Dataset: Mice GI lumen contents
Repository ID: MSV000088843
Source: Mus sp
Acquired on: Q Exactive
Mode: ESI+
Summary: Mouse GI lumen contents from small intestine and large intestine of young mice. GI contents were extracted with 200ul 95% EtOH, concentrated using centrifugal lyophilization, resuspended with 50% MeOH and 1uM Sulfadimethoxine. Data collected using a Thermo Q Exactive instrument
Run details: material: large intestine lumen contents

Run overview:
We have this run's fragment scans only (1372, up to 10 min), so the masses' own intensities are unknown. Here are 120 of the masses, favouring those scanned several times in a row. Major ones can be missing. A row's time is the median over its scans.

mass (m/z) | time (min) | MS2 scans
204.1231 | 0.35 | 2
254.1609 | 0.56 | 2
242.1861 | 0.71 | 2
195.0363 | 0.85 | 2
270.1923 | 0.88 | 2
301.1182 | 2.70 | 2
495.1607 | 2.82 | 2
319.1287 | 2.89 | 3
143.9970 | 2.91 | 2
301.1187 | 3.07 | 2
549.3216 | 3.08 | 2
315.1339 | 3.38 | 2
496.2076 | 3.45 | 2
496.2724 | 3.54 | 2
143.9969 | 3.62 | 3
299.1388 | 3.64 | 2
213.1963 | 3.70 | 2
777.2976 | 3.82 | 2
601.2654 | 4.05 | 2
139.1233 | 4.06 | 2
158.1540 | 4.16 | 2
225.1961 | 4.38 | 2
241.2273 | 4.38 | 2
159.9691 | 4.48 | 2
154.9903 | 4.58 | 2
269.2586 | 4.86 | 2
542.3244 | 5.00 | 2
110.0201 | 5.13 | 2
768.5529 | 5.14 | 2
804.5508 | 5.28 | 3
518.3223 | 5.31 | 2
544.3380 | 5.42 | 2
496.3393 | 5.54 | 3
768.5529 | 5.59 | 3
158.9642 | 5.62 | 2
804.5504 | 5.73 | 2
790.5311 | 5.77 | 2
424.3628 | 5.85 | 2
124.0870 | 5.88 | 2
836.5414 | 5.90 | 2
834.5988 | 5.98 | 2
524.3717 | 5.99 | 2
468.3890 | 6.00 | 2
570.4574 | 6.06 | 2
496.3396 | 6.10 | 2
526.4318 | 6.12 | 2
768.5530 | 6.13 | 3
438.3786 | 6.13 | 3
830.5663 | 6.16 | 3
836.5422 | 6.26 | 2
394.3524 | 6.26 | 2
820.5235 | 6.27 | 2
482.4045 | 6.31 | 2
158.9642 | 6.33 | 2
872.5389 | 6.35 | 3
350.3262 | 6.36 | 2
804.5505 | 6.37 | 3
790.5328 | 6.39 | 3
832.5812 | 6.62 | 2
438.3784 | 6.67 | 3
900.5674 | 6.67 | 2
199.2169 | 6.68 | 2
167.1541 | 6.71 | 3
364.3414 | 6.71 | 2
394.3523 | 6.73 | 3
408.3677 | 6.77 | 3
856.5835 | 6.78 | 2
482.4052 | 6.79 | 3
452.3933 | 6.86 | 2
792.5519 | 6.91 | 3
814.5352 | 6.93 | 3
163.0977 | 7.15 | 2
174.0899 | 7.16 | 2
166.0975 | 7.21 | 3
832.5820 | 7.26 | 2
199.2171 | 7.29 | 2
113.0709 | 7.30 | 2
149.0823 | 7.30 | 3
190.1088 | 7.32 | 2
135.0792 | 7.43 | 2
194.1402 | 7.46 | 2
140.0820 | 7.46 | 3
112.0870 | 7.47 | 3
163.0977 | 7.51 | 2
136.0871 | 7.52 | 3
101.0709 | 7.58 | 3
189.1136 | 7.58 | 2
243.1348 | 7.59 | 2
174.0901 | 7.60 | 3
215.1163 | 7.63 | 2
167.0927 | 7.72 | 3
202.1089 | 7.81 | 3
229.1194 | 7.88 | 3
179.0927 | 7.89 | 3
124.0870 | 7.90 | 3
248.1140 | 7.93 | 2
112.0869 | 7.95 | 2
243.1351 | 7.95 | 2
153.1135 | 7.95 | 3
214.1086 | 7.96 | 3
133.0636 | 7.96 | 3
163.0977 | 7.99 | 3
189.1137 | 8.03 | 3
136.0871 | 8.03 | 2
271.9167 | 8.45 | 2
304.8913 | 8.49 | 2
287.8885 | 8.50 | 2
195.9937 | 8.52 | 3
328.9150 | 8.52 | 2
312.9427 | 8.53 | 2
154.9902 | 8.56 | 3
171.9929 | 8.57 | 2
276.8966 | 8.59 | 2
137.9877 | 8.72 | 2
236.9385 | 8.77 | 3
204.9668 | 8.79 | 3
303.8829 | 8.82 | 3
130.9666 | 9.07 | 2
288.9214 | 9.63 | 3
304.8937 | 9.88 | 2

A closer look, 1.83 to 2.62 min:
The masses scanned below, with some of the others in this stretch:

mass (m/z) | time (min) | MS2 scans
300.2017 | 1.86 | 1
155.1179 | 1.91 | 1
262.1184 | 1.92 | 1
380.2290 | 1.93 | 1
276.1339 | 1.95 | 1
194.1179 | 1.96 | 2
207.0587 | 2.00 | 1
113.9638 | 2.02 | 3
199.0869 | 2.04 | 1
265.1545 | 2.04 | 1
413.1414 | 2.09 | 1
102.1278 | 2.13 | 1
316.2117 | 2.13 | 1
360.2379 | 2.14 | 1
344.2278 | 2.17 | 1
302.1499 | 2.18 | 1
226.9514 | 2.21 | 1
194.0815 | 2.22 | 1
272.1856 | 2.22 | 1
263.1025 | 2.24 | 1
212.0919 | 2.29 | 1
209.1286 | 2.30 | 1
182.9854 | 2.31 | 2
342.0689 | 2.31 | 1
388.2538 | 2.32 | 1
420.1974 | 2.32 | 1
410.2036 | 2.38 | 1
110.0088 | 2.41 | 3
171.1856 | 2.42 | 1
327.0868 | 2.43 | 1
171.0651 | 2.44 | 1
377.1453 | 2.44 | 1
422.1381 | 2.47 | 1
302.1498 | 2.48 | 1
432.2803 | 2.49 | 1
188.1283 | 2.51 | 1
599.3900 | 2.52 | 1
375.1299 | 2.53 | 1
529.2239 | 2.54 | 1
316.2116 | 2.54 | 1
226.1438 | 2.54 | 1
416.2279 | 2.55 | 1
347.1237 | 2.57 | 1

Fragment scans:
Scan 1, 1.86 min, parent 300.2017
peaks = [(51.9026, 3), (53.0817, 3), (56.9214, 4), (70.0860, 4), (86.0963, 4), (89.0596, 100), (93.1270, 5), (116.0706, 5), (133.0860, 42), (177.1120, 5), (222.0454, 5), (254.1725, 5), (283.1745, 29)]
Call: C12H26O7, seen as [M+NH4]+; assigned to Hexaethylene glycol, OCCOCCOCCOCCOCCOCCO. Likely class: Organooxygen compounds.
Chance of each structure for C12H26O7 [M+NH4]+: Hexaethylene glycol, OCCOCCOCCOCCOCCOCCO (92%) | none of these (8%)
Annotated peaks: 283.1745 C12H27O7+ loss of NH3 | 133.0860 C6H13O3+ (*CCOCCOCCO) | 89.0596 C4H9O2+ (*CCOCCO)

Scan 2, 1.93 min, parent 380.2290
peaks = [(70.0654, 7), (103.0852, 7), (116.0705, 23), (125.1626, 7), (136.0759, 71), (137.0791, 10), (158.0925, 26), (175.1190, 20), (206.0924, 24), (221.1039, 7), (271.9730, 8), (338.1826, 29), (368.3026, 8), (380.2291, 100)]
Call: Tentative composition C18H30N5O4+.
Annotated peaks: 380.2291 C18H30N5O4+ precursor | 338.1826 C15H24N5O4+ loss of C3H6 | 221.1039 C10H13N4O2+ | 206.0924 C10H12N3O2+ | 175.1190 C6H15N4O2+ | 158.0925 C6H12N3O2+ | 136.0759 C8H10NO+ | 116.0705 C5H10NO2+ | 70.0654 C4H8N+

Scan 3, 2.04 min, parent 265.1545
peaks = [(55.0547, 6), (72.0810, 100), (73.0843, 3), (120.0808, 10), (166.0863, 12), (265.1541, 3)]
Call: [M+H]+, C14H20N2O3, CC(C)C(N)C(=O)NC(Cc1ccccc1)C(=O)O, Valylphenylalanine [level 2] Stereochemistry is not determined. Class: Organic acids and derivatives / Carboxylic acids and derivatives.
Annotated peaks: 265.1541 C14H21N2O3+ precursor | 166.0863 C9H12NO2+ (*NC(Cc1ccccc1)C(=O)O) | 120.0808 C8H10N+ phenylalanine immonium | 72.0810 C4H10N+ valine immonium | 55.0547 C4H7+

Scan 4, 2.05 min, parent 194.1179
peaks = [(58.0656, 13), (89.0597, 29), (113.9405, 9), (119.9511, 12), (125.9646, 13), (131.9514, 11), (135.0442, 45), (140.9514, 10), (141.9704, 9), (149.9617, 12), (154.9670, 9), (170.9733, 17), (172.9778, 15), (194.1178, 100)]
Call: Tentative composition C11H16NO2+. This scan alone may not settle the call.

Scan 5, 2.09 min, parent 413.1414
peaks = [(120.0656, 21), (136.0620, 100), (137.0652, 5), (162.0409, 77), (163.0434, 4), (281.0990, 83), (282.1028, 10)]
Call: C15H20N6O8, seen as [M+H]+. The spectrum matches N6-Threonylcarbamoyladenosine, CC(O)C(NC(=O)Nc1ncnc2c1ncn2C1OC(CO)C(O)C1O)C(=O)O (MSI level 2). (Nucleosides, nucleotides, and analogues / Purine nucleosides).
Annotated peaks: 281.0990 C10H13N6O4+ (*n1cnc2c(NC(=O)NC(C(=O)O)C(C)O)ncnc21) | 162.0409 C6H4N5O+ | 136.0620 C5H6N5+ protonated adenine | 120.0656 C4H10NO3+ (*NC(C(=O)O)C(C)O)

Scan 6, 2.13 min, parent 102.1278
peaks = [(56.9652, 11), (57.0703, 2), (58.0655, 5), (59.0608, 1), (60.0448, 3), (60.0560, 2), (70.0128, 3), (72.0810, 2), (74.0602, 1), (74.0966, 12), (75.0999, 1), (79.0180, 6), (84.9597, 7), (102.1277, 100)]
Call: Likely formula C6H15N ([M+H]+, ion C6H16N+).

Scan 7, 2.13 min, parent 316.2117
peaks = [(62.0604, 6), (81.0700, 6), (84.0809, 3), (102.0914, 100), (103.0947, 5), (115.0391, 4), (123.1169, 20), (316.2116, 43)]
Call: Likely formula C16H29NO5 ([M+H]+, ion C16H30NO5+). Likely class: Fatty Acyls.
Chance of each structure for C16H29NO5 [M+H]+: COC(=O)CCC(=O)OCCN1C(C)(C)CC(O)CC1(C)C (11%) | CC1(C)CC(OC(=O)CCCC(=O)O)CC(C)(C)N1CCO (in silico) (3%) | COC(=O)CCC(=O)OC1CC(C)(C)N(CCO)C(C)(C)C1 (in silico) (3%) | none of these (83%)
Annotated peaks: 316.2116 C16H30NO5+ precursor | 123.1169 C9H15+ | 102.0914 C5H12NO+ | 81.0700 C6H9+ | 62.0604 C2H8NO+

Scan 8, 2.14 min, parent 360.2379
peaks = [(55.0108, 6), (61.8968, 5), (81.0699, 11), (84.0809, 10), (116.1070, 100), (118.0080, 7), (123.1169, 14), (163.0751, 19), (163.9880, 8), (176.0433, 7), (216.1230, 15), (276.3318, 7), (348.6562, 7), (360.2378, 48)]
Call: Likely formula C18H33NO6 ([M+H]+, ion C18H34NO6+). This scan alone may not settle the call.
Annotated peaks: 360.2378 C18H34NO6+ precursor | 216.1230 C10H18NO4+ | 163.0751 C10H11O2+ | 123.1169 C9H15+ | 116.1070 C6H14NO+ | 84.0809 C5H10N+ | 81.0699 C6H9+

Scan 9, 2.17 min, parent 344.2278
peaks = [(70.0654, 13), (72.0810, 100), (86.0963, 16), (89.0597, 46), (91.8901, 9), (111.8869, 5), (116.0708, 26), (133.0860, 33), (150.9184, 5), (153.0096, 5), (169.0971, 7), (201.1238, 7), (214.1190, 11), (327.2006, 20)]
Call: Tentative composition C14H34NO8+.
Annotated peaks: 327.2006 C14H31O8+ loss of NH3 | 133.0860 C6H13O3+ | 89.0597 C4H9O2+

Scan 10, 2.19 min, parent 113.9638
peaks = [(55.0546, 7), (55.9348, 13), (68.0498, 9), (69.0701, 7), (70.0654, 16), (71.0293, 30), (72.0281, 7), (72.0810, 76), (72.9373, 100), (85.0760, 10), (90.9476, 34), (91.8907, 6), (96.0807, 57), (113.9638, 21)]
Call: Reads as iron adduct ion (FeC2H4NO+). This scan alone may not settle the call.

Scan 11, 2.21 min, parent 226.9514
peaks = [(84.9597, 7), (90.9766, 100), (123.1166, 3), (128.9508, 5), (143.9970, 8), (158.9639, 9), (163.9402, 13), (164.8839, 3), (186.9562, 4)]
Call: Likely salt cluster ion.

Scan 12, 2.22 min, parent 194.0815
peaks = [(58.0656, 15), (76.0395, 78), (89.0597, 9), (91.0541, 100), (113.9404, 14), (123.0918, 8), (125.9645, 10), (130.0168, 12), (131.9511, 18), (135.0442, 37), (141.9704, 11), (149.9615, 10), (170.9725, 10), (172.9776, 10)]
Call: [M+H]+ of C10H11NO3, probably Phenylacetylglycine, O=C(O)CNC(=O)Cc1ccccc1.
Chance of each structure for C10H11NO3 [M+H]+: Phenylacetylglycine, O=C(O)CNC(=O)Cc1ccccc1 (70%) | none of these (30%)
Annotated peaks: 135.0442 C8H7O2+ loss of C2H5NO | 91.0541 C7H7+ benzyl/tropylium | 89.0597 C4H9O2+ | 76.0395 C2H6NO2+ | 58.0656 C3H8N+

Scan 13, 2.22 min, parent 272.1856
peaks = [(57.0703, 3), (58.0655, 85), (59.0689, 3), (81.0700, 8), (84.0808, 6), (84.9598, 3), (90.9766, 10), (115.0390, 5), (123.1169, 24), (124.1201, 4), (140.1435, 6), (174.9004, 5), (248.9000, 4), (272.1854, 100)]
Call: Likely formula C14H25NO4 ([M+H]+, ion C14H26NO4+). Likely class: Fatty Acyls.
Chance of each structure for C14H25NO4 [M+H]+: COC(=O)CCC(=O)OC1CC(C)(C)NC(C)(C)C1 (25%) | CC1(C)CC(OC(=O)CCCC(=O)O)CC(C)(C)N1 (23%) | CC(CC(=O)OC1CC(C)(C)NC(C)(C)C1)C(=O)O (4%) | none of these (48%)
Annotated peaks: 272.1854 C14H26NO4+ precursor | 140.1435 C9H18N+ | 123.1169 C9H15+ | 115.0390 C5H7O3+ | 84.0808 C5H10N+ | 81.0700 C6H9+ | 58.0655 C3H8N+

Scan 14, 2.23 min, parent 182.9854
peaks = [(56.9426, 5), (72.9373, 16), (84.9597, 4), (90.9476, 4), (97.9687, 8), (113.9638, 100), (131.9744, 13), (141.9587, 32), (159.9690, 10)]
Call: Likely inorganic or metal-containing ion.

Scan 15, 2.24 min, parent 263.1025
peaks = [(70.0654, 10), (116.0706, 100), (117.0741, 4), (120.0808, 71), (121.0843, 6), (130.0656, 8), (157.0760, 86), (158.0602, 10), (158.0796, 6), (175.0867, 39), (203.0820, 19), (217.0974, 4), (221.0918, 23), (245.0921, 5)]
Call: The ion is C13H15N2O4+.
Chance of each structure for C13H14N2O4 [M+H]+: CC(=O)N1C(C(=O)O)CC2(O)c3ccccc3NC12 (16%) | none of these (84%)
Annotated peaks: 245.0921 C13H13N2O3+ loss of H2O | 221.0918 C11H13N2O3+ loss of C2H2O | 217.0974 C12H13N2O2+ loss of CH2O2 | 203.0820 C11H11N2O2+ loss of C2H4O2 | 175.0867 C10H11N2O+ loss of C3H4O3 | 158.0602 C10H8NO+ | 157.0760 C10H9N2+ | 130.0656 C9H8N+ | 120.0808 C8H10N+ | 116.0706 C5H10NO2+ | 70.0654 C4H8N+

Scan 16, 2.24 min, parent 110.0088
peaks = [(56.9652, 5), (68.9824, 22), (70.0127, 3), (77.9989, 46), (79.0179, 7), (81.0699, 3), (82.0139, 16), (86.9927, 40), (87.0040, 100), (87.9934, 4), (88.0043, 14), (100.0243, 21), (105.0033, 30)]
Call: Reads as magnesium adduct ion (MgC3H4NO2+).

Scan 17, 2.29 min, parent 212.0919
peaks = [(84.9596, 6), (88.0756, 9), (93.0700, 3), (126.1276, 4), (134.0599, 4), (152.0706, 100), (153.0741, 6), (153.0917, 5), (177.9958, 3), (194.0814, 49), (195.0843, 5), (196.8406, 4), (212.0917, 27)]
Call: Likely formula C10H13NO4 ([M+H]+, ion C10H14NO4+).
Chance of each structure for C10H13NO4 [M+H]+: CC(=O)OCc1c(CO)cnc(C)c1O (8%) | CC(=O)OCc1cnc(C)c(O)c1CO (in silico) (3%) | none of these (89%)
Annotated peaks: 212.0917 C10H14NO4+ precursor | 194.0814 C10H12NO3+ loss of H2O | 153.0917 C9H13O2+ loss of CHNO2 | 152.0706 C8H10NO2+ loss of C2H4O2 | 134.0599 C8H8NO+ loss of C2H6O3 | 88.0756 C4H10NO+

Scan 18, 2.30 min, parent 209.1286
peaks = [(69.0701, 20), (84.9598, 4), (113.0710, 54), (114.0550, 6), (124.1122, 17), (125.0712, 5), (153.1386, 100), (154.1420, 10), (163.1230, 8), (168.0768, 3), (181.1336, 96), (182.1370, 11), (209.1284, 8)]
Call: Tentative composition C11H17N2O2+.
Annotated peaks: 209.1284 C11H17N2O2+ precursor | 181.1336 C10H17N2O+ loss of CO | 163.1230 C10H15N2+ loss of CH2O2 | 153.1386 C9H17N2+ loss of C2O2 | 125.0712 C6H9N2O+ loss of C5H8O | 124.1122 C8H14N+ loss of C3H3NO2 | 114.0550 C5H8NO2+ loss of C6H9N | 113.0710 C5H9N2O+ loss of C6H8O | 69.0701 C5H9+

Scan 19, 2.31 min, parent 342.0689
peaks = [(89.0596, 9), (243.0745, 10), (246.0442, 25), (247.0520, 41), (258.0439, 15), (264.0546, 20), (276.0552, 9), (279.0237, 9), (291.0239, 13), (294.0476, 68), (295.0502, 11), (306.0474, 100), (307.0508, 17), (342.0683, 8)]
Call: Precursor loses 2 H2O to 306.0474. Fragments with one fitting formula: 89.0596 C4H9O2+.

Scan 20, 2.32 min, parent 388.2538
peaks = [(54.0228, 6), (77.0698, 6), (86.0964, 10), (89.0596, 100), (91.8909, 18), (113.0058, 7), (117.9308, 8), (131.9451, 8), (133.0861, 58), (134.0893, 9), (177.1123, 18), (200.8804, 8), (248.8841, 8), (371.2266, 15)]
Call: [M+NH4]+ of C16H34O9, probably Octaethylene glycol, OCCOCCOCCOCCOCCOCCOCCOCCO. Likely class: Organooxygen compounds.
Chance of each structure for C16H34O9 [M+NH4]+: Octaethylene glycol, OCCOCCOCCOCCOCCOCCOCCOCCO (88%) | none of these (12%)
Annotated peaks: 371.2266 C16H35O9+ loss of NH3 | 177.1123 C8H17O4+ (*CCOCCOCCOCCO) | 133.0861 C6H13O3+ (*CCOCCOCCO) | 89.0596 C4H9O2+ (*CCOCCO)

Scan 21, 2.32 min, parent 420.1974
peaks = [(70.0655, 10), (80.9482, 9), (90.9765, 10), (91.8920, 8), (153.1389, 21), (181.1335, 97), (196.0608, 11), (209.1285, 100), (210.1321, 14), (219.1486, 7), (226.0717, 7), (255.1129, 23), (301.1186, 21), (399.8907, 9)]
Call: Fragments with one fitting formula: 153.1389 C9H17N2+, 70.0655 C4H8N+. Formula candidates: C17H30N3O9+, score 0.24.

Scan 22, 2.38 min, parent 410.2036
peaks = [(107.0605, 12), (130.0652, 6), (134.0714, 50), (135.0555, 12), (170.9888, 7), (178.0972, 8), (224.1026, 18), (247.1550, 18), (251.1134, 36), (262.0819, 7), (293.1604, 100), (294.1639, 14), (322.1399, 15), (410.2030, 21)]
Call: Fragments with one fitting formula: 134.0714 C7H8N3+, 130.0652 C9H8N+, 107.0605 C6H7N2+. Formula candidates: C18H28N5O6+, score 0.08.

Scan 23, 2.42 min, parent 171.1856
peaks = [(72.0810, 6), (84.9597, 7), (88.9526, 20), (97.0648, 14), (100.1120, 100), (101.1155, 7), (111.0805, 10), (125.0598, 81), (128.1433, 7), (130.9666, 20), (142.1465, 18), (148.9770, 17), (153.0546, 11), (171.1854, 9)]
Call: Likely formula C10H22N2 ([M+H]+, ion C10H23N2+). Much of the strong signal is not assigned to this ion.

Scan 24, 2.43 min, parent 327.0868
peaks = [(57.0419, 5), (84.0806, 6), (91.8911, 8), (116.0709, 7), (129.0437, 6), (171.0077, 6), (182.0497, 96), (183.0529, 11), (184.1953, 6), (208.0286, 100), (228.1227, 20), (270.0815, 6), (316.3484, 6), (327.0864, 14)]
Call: [M+H]+ of C11H14N6O4S; best candidate, uncertain: CSc1nc(NC(=O)NC(C(=O)O)C(C)O)c2[nH]cnc2n1.
Chance of each structure for C11H14N6O4S [M+H]+: CSc1nc(NC(=O)NC(C(=O)O)C(C)O)c2[nH]cnc2n1 (53%) | none of these (47%)
Annotated peaks: 327.0864 C11H15N6O4S+ precursor | 208.0286 C7H6N5OS+ | 182.0497 C6H8N5S+ | 116.0709 C5H10NO2+ | 84.0806 C5H10N+

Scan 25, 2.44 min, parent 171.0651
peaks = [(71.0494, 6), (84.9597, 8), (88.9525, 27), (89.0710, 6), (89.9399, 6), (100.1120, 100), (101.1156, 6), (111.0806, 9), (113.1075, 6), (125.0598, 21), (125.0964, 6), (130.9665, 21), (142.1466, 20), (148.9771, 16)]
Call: The ion is C8H11O4+. This scan alone may not settle the call. Much of the strong signal is not assigned to this ion.

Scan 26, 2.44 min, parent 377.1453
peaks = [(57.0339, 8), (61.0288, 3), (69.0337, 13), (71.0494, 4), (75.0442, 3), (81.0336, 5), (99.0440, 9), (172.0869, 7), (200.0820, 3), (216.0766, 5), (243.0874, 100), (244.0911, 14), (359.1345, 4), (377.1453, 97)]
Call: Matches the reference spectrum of Riboflavin. Formula C17H20N4O6, ion [M+H]+, structure Cc1cc2nc3c(=O)[nH]c(=O)nc-3n(CC(O)C(O)C(O)CO)c2cc1C. Class: Organoheterocyclic compounds > Pteridines and derivatives.
Annotated peaks: 377.1453 C17H21N4O6+ precursor | 359.1345 C17H19N4O5+ loss of H2O | 243.0874 C12H11N4O2+ (*n1c2nc(=O)[nH]c(=O)c-2nc2cc(C)c(C)cc21) | 216.0766 C11H10N3O2+ | 200.0820 C11H10N3O+ | 172.0869 C10H10N3+ | 99.0440 C5H7O2+ | 81.0336 C5H5O+ | 75.0442 C3H7O2+ | 71.0494 C4H7O+ | 69.0337 C4H5O+ | 61.0288 C2H5O2+ | 57.0339 C3H5O+

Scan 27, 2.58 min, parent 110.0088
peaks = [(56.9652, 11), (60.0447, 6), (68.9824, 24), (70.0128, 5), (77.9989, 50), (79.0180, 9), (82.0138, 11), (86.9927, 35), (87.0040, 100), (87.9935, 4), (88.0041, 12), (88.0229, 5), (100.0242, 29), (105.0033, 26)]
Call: Reads as magnesium adduct ion (MgC3H4NO2+).

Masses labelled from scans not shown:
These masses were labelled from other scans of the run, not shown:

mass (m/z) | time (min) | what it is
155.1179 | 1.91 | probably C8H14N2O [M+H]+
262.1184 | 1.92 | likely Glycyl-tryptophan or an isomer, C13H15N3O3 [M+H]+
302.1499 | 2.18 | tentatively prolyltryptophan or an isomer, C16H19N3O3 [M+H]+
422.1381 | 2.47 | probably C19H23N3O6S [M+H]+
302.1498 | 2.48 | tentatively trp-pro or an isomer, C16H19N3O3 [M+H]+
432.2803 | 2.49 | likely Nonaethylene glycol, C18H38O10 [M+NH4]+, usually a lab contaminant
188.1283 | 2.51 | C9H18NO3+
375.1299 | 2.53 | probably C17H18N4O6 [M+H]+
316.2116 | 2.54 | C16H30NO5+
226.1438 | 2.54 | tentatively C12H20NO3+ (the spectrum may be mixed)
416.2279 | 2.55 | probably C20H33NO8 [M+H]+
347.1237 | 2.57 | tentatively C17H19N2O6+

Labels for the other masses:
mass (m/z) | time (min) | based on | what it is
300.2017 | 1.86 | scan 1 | Hexaethylene glycol, C12H26O7 [M+NH4]+, usually a lab contaminant
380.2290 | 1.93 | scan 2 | tentatively C18H30N5O4+
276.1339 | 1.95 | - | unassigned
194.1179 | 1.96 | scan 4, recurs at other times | tentatively C11H16NO2+ (perhaps background, or a peak's tail)
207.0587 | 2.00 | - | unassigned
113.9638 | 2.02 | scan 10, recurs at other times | probably an iron adduct ion (perhaps background, or a peak's tail)
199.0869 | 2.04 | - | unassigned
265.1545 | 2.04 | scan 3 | putatively Valylphenylalanine, C14H20N2O3 [M+H]+
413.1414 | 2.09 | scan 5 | putatively N6-Threonylcarbamoyladenosine, C15H20N6O8 [M+H]+
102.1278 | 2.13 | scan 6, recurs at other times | probably C6H15N [M+H]+ (perhaps background, or a peak's tail)
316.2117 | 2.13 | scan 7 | probably C16H29NO5 [M+H]+
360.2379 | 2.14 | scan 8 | probably C18H33NO6 [M+H]+
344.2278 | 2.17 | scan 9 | tentatively C14H34NO8+
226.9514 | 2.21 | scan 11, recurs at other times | probably a salt cluster ion (perhaps background, or a peak's tail)
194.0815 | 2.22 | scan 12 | likely Phenylacetylglycine, C10H11NO3 [M+H]+
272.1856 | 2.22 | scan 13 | probably C14H25NO4 [M+H]+
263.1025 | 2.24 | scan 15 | C13H15N2O4+
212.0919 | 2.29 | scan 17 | probably C10H13NO4 [M+H]+
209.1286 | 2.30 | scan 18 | tentatively C11H17N2O2+
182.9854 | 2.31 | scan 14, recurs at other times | probably an inorganic or metal-containing ion (perhaps background, or a peak's tail)
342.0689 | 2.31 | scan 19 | unassigned
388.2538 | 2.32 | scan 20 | likely Octaethylene glycol, C16H34O9 [M+NH4]+, usually a lab contaminant
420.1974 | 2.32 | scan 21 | unassigned
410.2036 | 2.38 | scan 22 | unassigned
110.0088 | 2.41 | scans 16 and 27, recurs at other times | probably a magnesium adduct ion (perhaps background, or a peak's tail)
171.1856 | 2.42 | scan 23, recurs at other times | probably C10H22N2 [M+H]+ (the spectrum may be mixed) (perhaps background, or a peak's tail)
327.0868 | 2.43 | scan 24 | tentatively CSc1nc(NC(=O)NC(C(=O)O)C(C)O)c2[nH]cnc2n1, C11H14N6O4S [M+H]+
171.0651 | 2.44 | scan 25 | probably C8H11O4+ (the spectrum may be mixed)
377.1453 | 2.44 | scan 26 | putatively Riboflavin, C17H20N4O6 [M+H]+
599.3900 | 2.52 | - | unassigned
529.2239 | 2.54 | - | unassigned